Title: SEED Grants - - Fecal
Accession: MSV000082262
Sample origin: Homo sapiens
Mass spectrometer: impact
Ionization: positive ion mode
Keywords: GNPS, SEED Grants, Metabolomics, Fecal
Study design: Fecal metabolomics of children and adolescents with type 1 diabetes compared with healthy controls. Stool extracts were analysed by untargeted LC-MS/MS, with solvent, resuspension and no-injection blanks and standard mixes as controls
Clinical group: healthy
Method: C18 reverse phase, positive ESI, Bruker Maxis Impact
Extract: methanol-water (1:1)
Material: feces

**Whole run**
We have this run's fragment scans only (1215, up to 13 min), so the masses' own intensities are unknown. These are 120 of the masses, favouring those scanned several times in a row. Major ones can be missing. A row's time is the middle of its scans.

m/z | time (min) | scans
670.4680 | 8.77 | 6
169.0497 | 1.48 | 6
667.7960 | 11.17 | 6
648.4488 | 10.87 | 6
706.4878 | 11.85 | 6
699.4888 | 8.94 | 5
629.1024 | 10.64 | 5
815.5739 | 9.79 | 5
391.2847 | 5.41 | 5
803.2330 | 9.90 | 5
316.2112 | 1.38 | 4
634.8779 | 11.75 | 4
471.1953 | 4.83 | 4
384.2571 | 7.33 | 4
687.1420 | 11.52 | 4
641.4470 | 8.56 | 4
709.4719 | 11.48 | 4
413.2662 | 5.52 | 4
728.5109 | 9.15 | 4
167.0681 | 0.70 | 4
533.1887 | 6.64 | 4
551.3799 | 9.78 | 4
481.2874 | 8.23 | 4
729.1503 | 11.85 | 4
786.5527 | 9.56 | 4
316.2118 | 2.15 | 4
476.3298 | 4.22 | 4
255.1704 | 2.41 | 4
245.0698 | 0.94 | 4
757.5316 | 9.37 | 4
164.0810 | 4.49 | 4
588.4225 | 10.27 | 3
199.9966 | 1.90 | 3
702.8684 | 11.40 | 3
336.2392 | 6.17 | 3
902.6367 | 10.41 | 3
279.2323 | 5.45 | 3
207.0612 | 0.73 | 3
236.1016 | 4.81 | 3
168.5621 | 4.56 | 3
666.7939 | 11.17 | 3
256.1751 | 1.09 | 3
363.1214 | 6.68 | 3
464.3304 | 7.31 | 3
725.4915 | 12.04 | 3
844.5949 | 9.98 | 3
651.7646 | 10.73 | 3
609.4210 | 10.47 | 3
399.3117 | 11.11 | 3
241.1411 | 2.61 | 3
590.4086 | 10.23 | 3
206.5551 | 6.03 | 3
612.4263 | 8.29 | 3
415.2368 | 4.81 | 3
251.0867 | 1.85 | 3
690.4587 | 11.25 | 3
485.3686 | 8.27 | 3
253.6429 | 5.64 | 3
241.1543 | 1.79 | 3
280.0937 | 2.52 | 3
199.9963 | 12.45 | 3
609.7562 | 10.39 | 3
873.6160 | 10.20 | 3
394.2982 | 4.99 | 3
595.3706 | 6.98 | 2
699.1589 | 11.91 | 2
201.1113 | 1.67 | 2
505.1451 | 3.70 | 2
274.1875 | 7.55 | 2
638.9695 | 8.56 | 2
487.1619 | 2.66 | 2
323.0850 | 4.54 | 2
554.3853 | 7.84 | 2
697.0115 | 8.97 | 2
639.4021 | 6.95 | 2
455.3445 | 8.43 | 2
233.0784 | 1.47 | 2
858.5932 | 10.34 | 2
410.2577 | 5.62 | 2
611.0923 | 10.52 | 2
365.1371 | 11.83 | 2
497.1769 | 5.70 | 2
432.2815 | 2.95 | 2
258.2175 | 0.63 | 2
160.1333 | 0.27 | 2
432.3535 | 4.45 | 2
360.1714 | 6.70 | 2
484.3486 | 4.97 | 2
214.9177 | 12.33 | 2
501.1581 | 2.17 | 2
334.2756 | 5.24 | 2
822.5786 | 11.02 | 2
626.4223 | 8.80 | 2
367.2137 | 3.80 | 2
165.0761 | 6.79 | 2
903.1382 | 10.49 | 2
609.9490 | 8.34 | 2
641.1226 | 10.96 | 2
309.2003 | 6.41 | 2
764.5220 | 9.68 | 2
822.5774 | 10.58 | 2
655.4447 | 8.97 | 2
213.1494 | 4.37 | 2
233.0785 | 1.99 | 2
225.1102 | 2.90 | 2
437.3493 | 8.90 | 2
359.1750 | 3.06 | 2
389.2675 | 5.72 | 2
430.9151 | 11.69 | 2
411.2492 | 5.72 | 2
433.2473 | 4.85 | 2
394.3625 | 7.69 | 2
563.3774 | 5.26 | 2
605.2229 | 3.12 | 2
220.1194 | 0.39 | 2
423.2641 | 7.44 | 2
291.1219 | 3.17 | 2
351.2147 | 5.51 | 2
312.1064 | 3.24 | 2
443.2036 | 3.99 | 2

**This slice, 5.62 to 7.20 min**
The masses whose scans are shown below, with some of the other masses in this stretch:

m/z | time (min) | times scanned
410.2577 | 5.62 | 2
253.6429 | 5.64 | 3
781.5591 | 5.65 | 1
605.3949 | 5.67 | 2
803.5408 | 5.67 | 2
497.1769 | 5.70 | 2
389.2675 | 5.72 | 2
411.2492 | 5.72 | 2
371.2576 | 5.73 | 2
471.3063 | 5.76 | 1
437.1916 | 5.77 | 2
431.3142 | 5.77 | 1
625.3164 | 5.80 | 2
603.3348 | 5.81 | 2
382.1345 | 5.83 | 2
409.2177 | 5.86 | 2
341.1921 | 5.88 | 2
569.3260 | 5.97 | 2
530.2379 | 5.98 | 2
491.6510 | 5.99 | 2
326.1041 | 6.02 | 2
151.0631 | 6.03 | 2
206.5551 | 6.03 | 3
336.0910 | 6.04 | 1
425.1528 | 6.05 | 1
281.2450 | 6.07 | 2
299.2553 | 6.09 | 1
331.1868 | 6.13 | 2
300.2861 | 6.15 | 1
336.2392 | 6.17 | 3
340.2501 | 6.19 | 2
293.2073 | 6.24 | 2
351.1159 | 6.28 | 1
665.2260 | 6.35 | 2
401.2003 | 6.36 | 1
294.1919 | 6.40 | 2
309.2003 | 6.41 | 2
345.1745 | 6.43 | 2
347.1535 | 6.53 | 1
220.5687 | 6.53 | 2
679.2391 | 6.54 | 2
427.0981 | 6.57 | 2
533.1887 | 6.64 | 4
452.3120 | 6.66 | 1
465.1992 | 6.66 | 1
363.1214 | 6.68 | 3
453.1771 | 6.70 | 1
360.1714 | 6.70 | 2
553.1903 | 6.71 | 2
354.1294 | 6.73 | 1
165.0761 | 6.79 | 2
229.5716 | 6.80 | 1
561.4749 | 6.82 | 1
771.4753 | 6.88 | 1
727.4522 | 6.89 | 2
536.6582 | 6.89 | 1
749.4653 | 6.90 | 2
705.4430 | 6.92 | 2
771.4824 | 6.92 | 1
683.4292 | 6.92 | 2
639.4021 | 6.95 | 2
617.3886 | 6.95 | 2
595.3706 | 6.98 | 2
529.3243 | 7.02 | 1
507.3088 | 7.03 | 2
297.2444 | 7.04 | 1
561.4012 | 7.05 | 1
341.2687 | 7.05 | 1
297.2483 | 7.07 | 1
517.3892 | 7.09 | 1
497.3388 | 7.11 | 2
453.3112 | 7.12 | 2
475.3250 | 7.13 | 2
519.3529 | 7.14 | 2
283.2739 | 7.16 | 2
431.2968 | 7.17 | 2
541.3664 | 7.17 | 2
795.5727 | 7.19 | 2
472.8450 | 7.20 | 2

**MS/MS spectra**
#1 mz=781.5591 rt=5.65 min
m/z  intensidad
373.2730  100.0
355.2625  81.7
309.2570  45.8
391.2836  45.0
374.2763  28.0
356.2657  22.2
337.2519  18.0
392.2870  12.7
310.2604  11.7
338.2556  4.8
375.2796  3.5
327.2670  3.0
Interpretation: Ion formula C48H77O8+; adduct and structure open. Confidence 1.00. Class: Steroids and steroid derivatives.
Peak formulas, by exact mass: 391.2836 C24H39O4+ | 373.2730 C24H37O3+ | 355.2625 C24H35O2+ | 337.2519 C24H33O+ | 309.2570 C23H33+

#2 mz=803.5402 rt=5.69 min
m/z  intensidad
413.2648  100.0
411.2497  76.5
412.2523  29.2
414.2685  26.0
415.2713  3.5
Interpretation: Ion formula C48H76NaO8+; adduct and structure open. Confidence 1.00. Class: Steroids and steroid derivatives.

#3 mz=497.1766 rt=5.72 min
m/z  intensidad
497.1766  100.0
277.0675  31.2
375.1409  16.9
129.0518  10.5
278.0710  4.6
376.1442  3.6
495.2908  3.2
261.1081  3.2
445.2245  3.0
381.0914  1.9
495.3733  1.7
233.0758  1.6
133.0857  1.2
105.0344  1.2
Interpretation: Ion C25H30NaO9+, likely [M+Na]+ of C25H30O9; structure open. Confidence 0.94. Class: Benzene and substituted derivatives.
Peak formulas, by exact mass: 497.1766 C25H30NaO9+ precursor | 381.0914 C19H18NaO7+ (loss of C6H12O2) | 261.1081 C13H18NaO4+ | 233.0758 C11H14NaO4+ | 129.0518 C4H10NaO3+

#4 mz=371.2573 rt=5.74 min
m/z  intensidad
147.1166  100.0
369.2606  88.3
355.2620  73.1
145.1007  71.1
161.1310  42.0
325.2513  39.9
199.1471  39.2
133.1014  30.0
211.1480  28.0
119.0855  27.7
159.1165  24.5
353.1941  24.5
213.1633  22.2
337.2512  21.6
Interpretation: Ion formula C24H35O3+; adduct and structure open. Confidence 1.00. Class: Steroids and steroid derivatives.
Peak formulas, by exact mass: 325.2513 C23H33O+ (loss of CH2O2) | 213.1633 C16H21+ (loss of C8H14O3) | 211.1480 C16H19+ (loss of C8H16O3) | 199.1471 C15H19+ (loss of C9H16O3) | 161.1310 C12H17+ | 159.1165 C12H15+ | 147.1166 C11H15+ | 145.1007 C11H13+ | 133.1014 C10H13+ | 119.0855 C9H11+

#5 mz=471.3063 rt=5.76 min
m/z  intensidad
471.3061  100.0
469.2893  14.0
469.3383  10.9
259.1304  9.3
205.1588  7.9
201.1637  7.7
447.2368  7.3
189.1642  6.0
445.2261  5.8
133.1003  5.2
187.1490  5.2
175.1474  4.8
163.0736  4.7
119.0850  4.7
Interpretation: Formula: undetermined. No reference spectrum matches.

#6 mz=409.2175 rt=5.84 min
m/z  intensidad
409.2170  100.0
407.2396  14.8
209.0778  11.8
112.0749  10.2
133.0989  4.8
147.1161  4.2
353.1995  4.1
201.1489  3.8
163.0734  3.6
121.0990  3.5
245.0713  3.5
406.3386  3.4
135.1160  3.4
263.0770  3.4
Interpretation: Formula: undetermined. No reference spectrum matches.

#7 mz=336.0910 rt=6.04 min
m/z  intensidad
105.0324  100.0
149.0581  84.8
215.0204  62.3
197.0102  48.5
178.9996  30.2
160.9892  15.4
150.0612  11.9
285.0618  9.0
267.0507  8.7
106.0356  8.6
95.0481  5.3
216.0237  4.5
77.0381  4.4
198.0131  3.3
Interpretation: Probably not a sample metabolite as such: calcium adduct ion, CaC11H22NO8+. Confidence 0.53.

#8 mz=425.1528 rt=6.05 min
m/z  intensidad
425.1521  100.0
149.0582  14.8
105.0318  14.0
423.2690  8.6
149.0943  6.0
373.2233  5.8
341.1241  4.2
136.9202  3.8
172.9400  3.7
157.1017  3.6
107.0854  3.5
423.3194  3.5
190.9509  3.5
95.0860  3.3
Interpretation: Fragments with one fitting formula: 95.0860 C7H11+. Formula: undetermined. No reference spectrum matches.

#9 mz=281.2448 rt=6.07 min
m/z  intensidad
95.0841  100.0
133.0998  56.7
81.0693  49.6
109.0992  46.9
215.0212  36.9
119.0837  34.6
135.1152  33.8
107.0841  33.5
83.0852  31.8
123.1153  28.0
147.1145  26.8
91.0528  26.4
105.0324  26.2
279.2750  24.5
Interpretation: Ion formula probably C18H33O2+. This scan alone may not settle the call. Confidence 0.78.
Peak formulas, by exact mass: 135.1152 C10H15+ (loss of C8H18O2) | 133.0998 C10H13+ | 123.1153 C9H15+ (loss of C9H18O2) | 119.0837 C9H11+ | 109.0992 C8H13+ (loss of C10H20O2) | 107.0841 C8H11+ (loss of C10H22O2) | 95.0841 C7H11+ (loss of C11H22O2) | 91.0528 C7H7+ | 83.0852 C6H11+ (loss of C12H22O2) | 81.0693 C6H9+

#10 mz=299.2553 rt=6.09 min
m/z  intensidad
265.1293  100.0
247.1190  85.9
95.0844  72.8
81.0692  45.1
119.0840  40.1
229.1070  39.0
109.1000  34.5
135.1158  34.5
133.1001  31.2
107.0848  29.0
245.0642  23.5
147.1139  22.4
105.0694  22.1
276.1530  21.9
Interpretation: Ion formula probably C18H35O3+. This scan alone may not settle the call. Confidence 0.85.
Peak formulas, by exact mass: 135.1158 C10H15+ | 133.1001 C10H13+ | 119.0840 C9H11+ | 109.1000 C8H13+ (loss of C10H22O3) | 107.0848 C8H11+ | 105.0694 C8H9+ | 95.0844 C7H11+ | 81.0692 C6H9+
Structure candidates for C18H34O3 [M+H]+, most likely first: FA 18:1+1O, CCCCCCCCC1OC1CCCCCCCC(=O)O: 23% | none of these: 77%

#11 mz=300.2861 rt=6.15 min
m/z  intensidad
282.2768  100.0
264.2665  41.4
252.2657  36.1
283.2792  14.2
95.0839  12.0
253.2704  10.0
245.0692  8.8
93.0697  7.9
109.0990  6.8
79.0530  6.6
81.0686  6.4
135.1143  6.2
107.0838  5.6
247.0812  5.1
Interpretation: Neutral losses: H2O to 282.2768, 2 H2O to 264.2665. Formula: undetermined. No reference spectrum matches.

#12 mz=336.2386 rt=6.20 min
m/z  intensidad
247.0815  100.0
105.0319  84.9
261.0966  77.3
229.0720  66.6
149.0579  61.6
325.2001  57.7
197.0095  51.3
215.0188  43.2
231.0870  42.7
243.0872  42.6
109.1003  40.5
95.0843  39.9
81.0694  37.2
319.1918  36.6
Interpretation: Probably not a sample metabolite as such: calcium adduct ion, CaC15H38NO4+. Confidence 0.54.

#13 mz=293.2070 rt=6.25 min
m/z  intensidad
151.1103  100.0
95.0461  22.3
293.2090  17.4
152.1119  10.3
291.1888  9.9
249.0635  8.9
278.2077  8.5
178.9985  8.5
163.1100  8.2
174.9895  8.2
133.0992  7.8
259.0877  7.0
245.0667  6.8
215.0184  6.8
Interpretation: Ion formula probably C16H30NaO3+. This scan alone may not settle the call. Confidence 0.69.
Peak formulas, by exact mass: 293.2090 C16H30NaO3+ precursor | 163.1100 C9H16NaO+ (loss of C7H14O2) | 95.0461 C4H8NaO+ (loss of C12H22O2)

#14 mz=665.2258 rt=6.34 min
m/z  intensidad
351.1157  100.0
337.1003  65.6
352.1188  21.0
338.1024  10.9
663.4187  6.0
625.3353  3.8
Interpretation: Formula candidates: C35H37O13+ 0.25. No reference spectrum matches.

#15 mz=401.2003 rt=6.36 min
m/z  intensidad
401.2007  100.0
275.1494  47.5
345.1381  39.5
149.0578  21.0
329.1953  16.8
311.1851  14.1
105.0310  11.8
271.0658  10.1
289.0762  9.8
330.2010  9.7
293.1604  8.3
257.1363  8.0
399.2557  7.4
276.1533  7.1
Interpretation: Neutral losses: C4H8 to 345.1381. Formula: undetermined. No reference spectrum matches.

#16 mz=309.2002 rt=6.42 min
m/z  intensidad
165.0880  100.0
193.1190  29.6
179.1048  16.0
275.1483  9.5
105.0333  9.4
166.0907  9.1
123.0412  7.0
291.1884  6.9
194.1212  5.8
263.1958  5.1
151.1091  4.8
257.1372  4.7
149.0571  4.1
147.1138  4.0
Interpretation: Formula candidates: C13H29N2O6+ 0.55. The first would be C13H28N2O6 as [M+H]+. Under C13H29N2O6+: peaks explained: 291.1884 C13H27N2O5+, 263.1958 C12H27N2O4+, 193.1190 C7H17N2O4+, 179.1048 C11H15O2+, 165.0880 C5H13N2O4+, 151.1091 C5H15N2O3+, 149.0571 C4H9N2O4+, 147.1138 C6H15N2O2+, 123.0412 C2H7N2O4+, 105.0333 C7H5O+. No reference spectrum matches.

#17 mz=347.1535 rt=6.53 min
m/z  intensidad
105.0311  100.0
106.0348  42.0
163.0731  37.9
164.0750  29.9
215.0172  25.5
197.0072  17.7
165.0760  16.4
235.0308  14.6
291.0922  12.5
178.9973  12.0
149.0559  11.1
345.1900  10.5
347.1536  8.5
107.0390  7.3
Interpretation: Ion formula probably C19H23O6+. The call may need more than this one scan. Some main peaks are unassigned, so the spectrum may be mixed.

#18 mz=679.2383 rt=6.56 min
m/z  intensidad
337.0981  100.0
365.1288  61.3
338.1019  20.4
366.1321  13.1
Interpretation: Formula candidates: C36H39O13+ 0.17. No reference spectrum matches.

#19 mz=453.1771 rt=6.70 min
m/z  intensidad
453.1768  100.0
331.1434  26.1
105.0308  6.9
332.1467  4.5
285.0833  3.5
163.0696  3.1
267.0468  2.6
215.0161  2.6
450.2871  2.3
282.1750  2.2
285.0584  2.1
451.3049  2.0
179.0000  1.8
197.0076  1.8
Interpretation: Formula candidates: C23H25N4O6+ 0.38. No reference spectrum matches.

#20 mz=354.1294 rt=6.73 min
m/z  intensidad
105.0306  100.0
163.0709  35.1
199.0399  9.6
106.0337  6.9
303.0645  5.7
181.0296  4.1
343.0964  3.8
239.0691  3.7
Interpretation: Formula: undetermined. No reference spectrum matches.

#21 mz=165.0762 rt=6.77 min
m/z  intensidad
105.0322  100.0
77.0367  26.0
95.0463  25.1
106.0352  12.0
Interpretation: Formula candidates: C7H9N4O+ 0.30. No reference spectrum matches.

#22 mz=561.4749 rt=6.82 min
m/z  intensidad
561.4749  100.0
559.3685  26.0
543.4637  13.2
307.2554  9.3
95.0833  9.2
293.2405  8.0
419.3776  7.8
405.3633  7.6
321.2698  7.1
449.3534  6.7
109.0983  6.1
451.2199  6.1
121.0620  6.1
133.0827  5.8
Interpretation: Neutral losses: H2O to 543.4637. Formula: undetermined. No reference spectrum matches.

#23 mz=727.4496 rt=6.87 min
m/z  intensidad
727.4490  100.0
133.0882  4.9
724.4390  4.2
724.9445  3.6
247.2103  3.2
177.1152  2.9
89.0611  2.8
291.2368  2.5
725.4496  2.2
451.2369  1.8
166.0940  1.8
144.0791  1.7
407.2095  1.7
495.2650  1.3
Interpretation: Fragments with one fitting formula: 89.0611 C4H9O2+. Often a marker: 89.0611 (polyethylene glycol unit); isomers are possible. Formula: undetermined. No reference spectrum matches.

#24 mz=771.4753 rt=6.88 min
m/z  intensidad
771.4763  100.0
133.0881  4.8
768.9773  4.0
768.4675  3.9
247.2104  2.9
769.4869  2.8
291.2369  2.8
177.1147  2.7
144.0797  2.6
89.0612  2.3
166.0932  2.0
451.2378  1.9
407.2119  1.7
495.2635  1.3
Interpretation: Fragments with one fitting formula: 89.0612 C4H9O2+. Often a marker: 89.0612 (polyethylene glycol unit); isomers are possible. Formula: undetermined. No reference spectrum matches.

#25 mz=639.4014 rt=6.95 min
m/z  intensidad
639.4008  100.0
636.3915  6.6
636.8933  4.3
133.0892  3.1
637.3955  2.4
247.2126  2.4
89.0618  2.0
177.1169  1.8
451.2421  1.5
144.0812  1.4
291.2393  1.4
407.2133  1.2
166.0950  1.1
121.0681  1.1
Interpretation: Ion formula probably C33H60NaO10+. Another ion of the same compound would help confirm this.

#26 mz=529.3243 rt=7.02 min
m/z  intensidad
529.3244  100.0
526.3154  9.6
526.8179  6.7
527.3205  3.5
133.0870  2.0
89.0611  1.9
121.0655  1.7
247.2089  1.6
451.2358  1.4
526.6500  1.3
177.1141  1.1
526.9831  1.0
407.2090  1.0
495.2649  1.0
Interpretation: Ion formula probably C26H51NaO7P+. Another ion of the same compound would help confirm this.

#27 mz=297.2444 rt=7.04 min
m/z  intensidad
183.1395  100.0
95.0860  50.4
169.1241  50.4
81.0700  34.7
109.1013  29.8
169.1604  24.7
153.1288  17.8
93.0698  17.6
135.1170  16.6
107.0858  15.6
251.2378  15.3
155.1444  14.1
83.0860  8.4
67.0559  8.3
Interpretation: Ion formula C18H33O3+; adduct and structure open. Confidence 1.00.
Peak formulas, by exact mass: 251.2378 C17H31O+ (loss of CH2O2) | 183.1395 C11H19O2+ (loss of C7H14O) | 169.1604 C11H21O+ (loss of C7H12O2) | 169.1241 C10H17O2+ (loss of C8H16O) | 155.1444 C10H19O+ (loss of C8H14O2) | 153.1288 C10H17O+ (loss of C8H16O2) | 135.1170 C10H15+ (loss of C8H18O3) | 109.1013 C8H13+ (loss of C10H20O3) | 107.0858 C8H11+ (loss of C10H22O3) | 95.0860 C7H11+ | 93.0698 C7H9+ | 83.0860 C6H11+ | 81.0700 C6H9+ | 67.0559 C5H7+

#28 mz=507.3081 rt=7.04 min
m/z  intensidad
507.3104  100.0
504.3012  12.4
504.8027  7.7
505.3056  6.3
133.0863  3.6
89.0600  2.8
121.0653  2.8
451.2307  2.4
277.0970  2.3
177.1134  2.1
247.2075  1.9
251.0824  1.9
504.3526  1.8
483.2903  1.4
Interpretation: Fragments with one fitting formula: 89.0600 C4H9O2+. Often a marker: 89.0600 (polyethylene glycol unit); isomers are possible. Formula: undetermined. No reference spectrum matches.

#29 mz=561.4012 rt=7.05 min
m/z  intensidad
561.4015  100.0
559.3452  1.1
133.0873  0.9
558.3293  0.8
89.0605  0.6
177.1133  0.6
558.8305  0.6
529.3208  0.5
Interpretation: Ion formula probably C28H58NaO9+. This scan alone may not settle the call.

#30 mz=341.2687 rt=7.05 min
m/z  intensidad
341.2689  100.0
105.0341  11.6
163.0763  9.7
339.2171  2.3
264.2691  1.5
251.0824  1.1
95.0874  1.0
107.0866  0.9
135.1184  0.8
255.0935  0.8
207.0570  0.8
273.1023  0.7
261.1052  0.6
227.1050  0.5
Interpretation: Fragments with one fitting formula: 135.1184 C10H15+, 107.0866 C8H11+. Formula candidates: C20H37O4+ 0.48. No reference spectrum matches.

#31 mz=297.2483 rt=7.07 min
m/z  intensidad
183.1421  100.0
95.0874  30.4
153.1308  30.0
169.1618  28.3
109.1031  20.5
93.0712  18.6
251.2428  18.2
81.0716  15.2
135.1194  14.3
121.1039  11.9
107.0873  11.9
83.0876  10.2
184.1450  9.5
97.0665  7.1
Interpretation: Neutral losses: CH2O2 to 251.2428. Fragments with one fitting formula: 97.0665 C6H9O+, 93.0712 C7H9+, 81.0716 C6H9+. Formula: undetermined. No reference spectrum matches.

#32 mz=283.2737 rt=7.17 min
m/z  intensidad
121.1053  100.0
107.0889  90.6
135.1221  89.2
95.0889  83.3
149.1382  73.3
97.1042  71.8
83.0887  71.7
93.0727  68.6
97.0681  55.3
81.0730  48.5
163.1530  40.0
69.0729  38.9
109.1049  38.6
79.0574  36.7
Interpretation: Formula: undetermined. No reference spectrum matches.

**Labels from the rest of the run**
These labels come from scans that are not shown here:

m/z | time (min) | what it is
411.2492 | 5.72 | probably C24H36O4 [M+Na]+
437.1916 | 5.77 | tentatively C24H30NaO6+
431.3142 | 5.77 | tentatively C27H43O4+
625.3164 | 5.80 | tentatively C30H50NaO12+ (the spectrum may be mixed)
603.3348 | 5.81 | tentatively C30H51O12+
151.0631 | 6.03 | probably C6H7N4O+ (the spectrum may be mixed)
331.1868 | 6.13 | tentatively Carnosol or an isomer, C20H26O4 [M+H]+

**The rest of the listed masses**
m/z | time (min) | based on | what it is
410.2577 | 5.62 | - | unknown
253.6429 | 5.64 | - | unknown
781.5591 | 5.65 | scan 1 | C48H77O8+
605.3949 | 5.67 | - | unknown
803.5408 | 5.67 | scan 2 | C48H76NaO8+
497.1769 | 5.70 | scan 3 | probably C25H30O9 [M+Na]+
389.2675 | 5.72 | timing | probably [M+H]+ of the molecule that gives 411.2492 (C24H36O4)
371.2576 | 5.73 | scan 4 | C24H35O3+
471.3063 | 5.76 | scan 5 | unknown
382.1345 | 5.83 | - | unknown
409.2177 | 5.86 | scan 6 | unknown
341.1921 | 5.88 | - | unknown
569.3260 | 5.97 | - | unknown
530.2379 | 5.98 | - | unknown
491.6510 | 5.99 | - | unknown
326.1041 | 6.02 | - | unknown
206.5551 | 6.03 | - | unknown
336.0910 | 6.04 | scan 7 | probably a calcium adduct ion
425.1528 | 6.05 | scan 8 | unknown
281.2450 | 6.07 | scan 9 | tentatively C18H33O2+
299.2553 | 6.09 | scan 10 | tentatively C18H35O3+
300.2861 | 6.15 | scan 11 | unknown
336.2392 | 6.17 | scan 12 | probably a calcium adduct ion
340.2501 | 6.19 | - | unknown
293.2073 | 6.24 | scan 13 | tentatively C16H30NaO3+
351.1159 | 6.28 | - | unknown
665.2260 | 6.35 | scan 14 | unknown
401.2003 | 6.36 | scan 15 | unknown
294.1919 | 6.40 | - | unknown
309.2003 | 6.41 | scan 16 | unknown
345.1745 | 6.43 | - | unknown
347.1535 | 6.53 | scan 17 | tentatively C19H23O6+ (the spectrum may be mixed)
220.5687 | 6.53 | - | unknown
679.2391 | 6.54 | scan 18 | unknown
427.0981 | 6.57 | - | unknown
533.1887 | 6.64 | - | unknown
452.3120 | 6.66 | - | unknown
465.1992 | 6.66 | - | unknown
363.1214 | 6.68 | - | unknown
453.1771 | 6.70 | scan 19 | unknown
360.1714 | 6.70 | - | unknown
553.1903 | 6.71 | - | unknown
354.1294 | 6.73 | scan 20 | unknown
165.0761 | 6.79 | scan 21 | unknown
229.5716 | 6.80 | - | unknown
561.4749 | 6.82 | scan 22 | unknown
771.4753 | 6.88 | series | likely an ethoxylated polymer, one of a series 44.026 Da apart in neutral mass
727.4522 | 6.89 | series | likely an ethoxylated polymer, one of a series 44.026 Da apart in neutral mass
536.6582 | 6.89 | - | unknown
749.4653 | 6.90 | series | likely an ethoxylated polymer, one of a series 44.026 Da apart in neutral mass
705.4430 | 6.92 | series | likely an ethoxylated polymer, one of a series 44.026 Da apart in neutral mass
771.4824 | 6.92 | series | likely an ethoxylated polymer, one of a series 44.026 Da apart in neutral mass
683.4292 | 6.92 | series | likely an ethoxylated polymer, one of a series 44.026 Da apart in neutral mass
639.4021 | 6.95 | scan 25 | tentatively C33H60NaO10+
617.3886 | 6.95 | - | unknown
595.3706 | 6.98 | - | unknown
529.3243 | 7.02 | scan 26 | tentatively C26H51NaO7P+
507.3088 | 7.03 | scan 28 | unknown
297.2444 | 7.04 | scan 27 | C18H33O3+
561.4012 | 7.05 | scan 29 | tentatively C28H58NaO9+
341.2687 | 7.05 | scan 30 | unknown
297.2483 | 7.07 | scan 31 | unknown
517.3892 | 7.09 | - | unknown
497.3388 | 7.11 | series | likely an ethoxylated polymer, one of a series 44.026 Da apart in neutral mass
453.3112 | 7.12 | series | likely an ethoxylated polymer, one of a series 44.026 Da apart in neutral mass
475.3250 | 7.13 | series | likely an ethoxylated polymer, one of a series 44.026 Da apart in neutral mass
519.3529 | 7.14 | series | likely an ethoxylated polymer, one of a series 44.026 Da apart in neutral mass
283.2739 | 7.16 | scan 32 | unknown
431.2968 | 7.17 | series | likely an ethoxylated polymer, one of a series 44.026 Da apart in neutral mass
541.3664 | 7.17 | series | likely an ethoxylated polymer, one of a series 44.026 Da apart in neutral mass
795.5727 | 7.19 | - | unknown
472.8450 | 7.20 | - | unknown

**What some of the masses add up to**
- At 5.72 min, 2 masses probably come from one molecule, C24H36O4: 411.2492 [M+Na]+ and 389.2675 [M+H]+.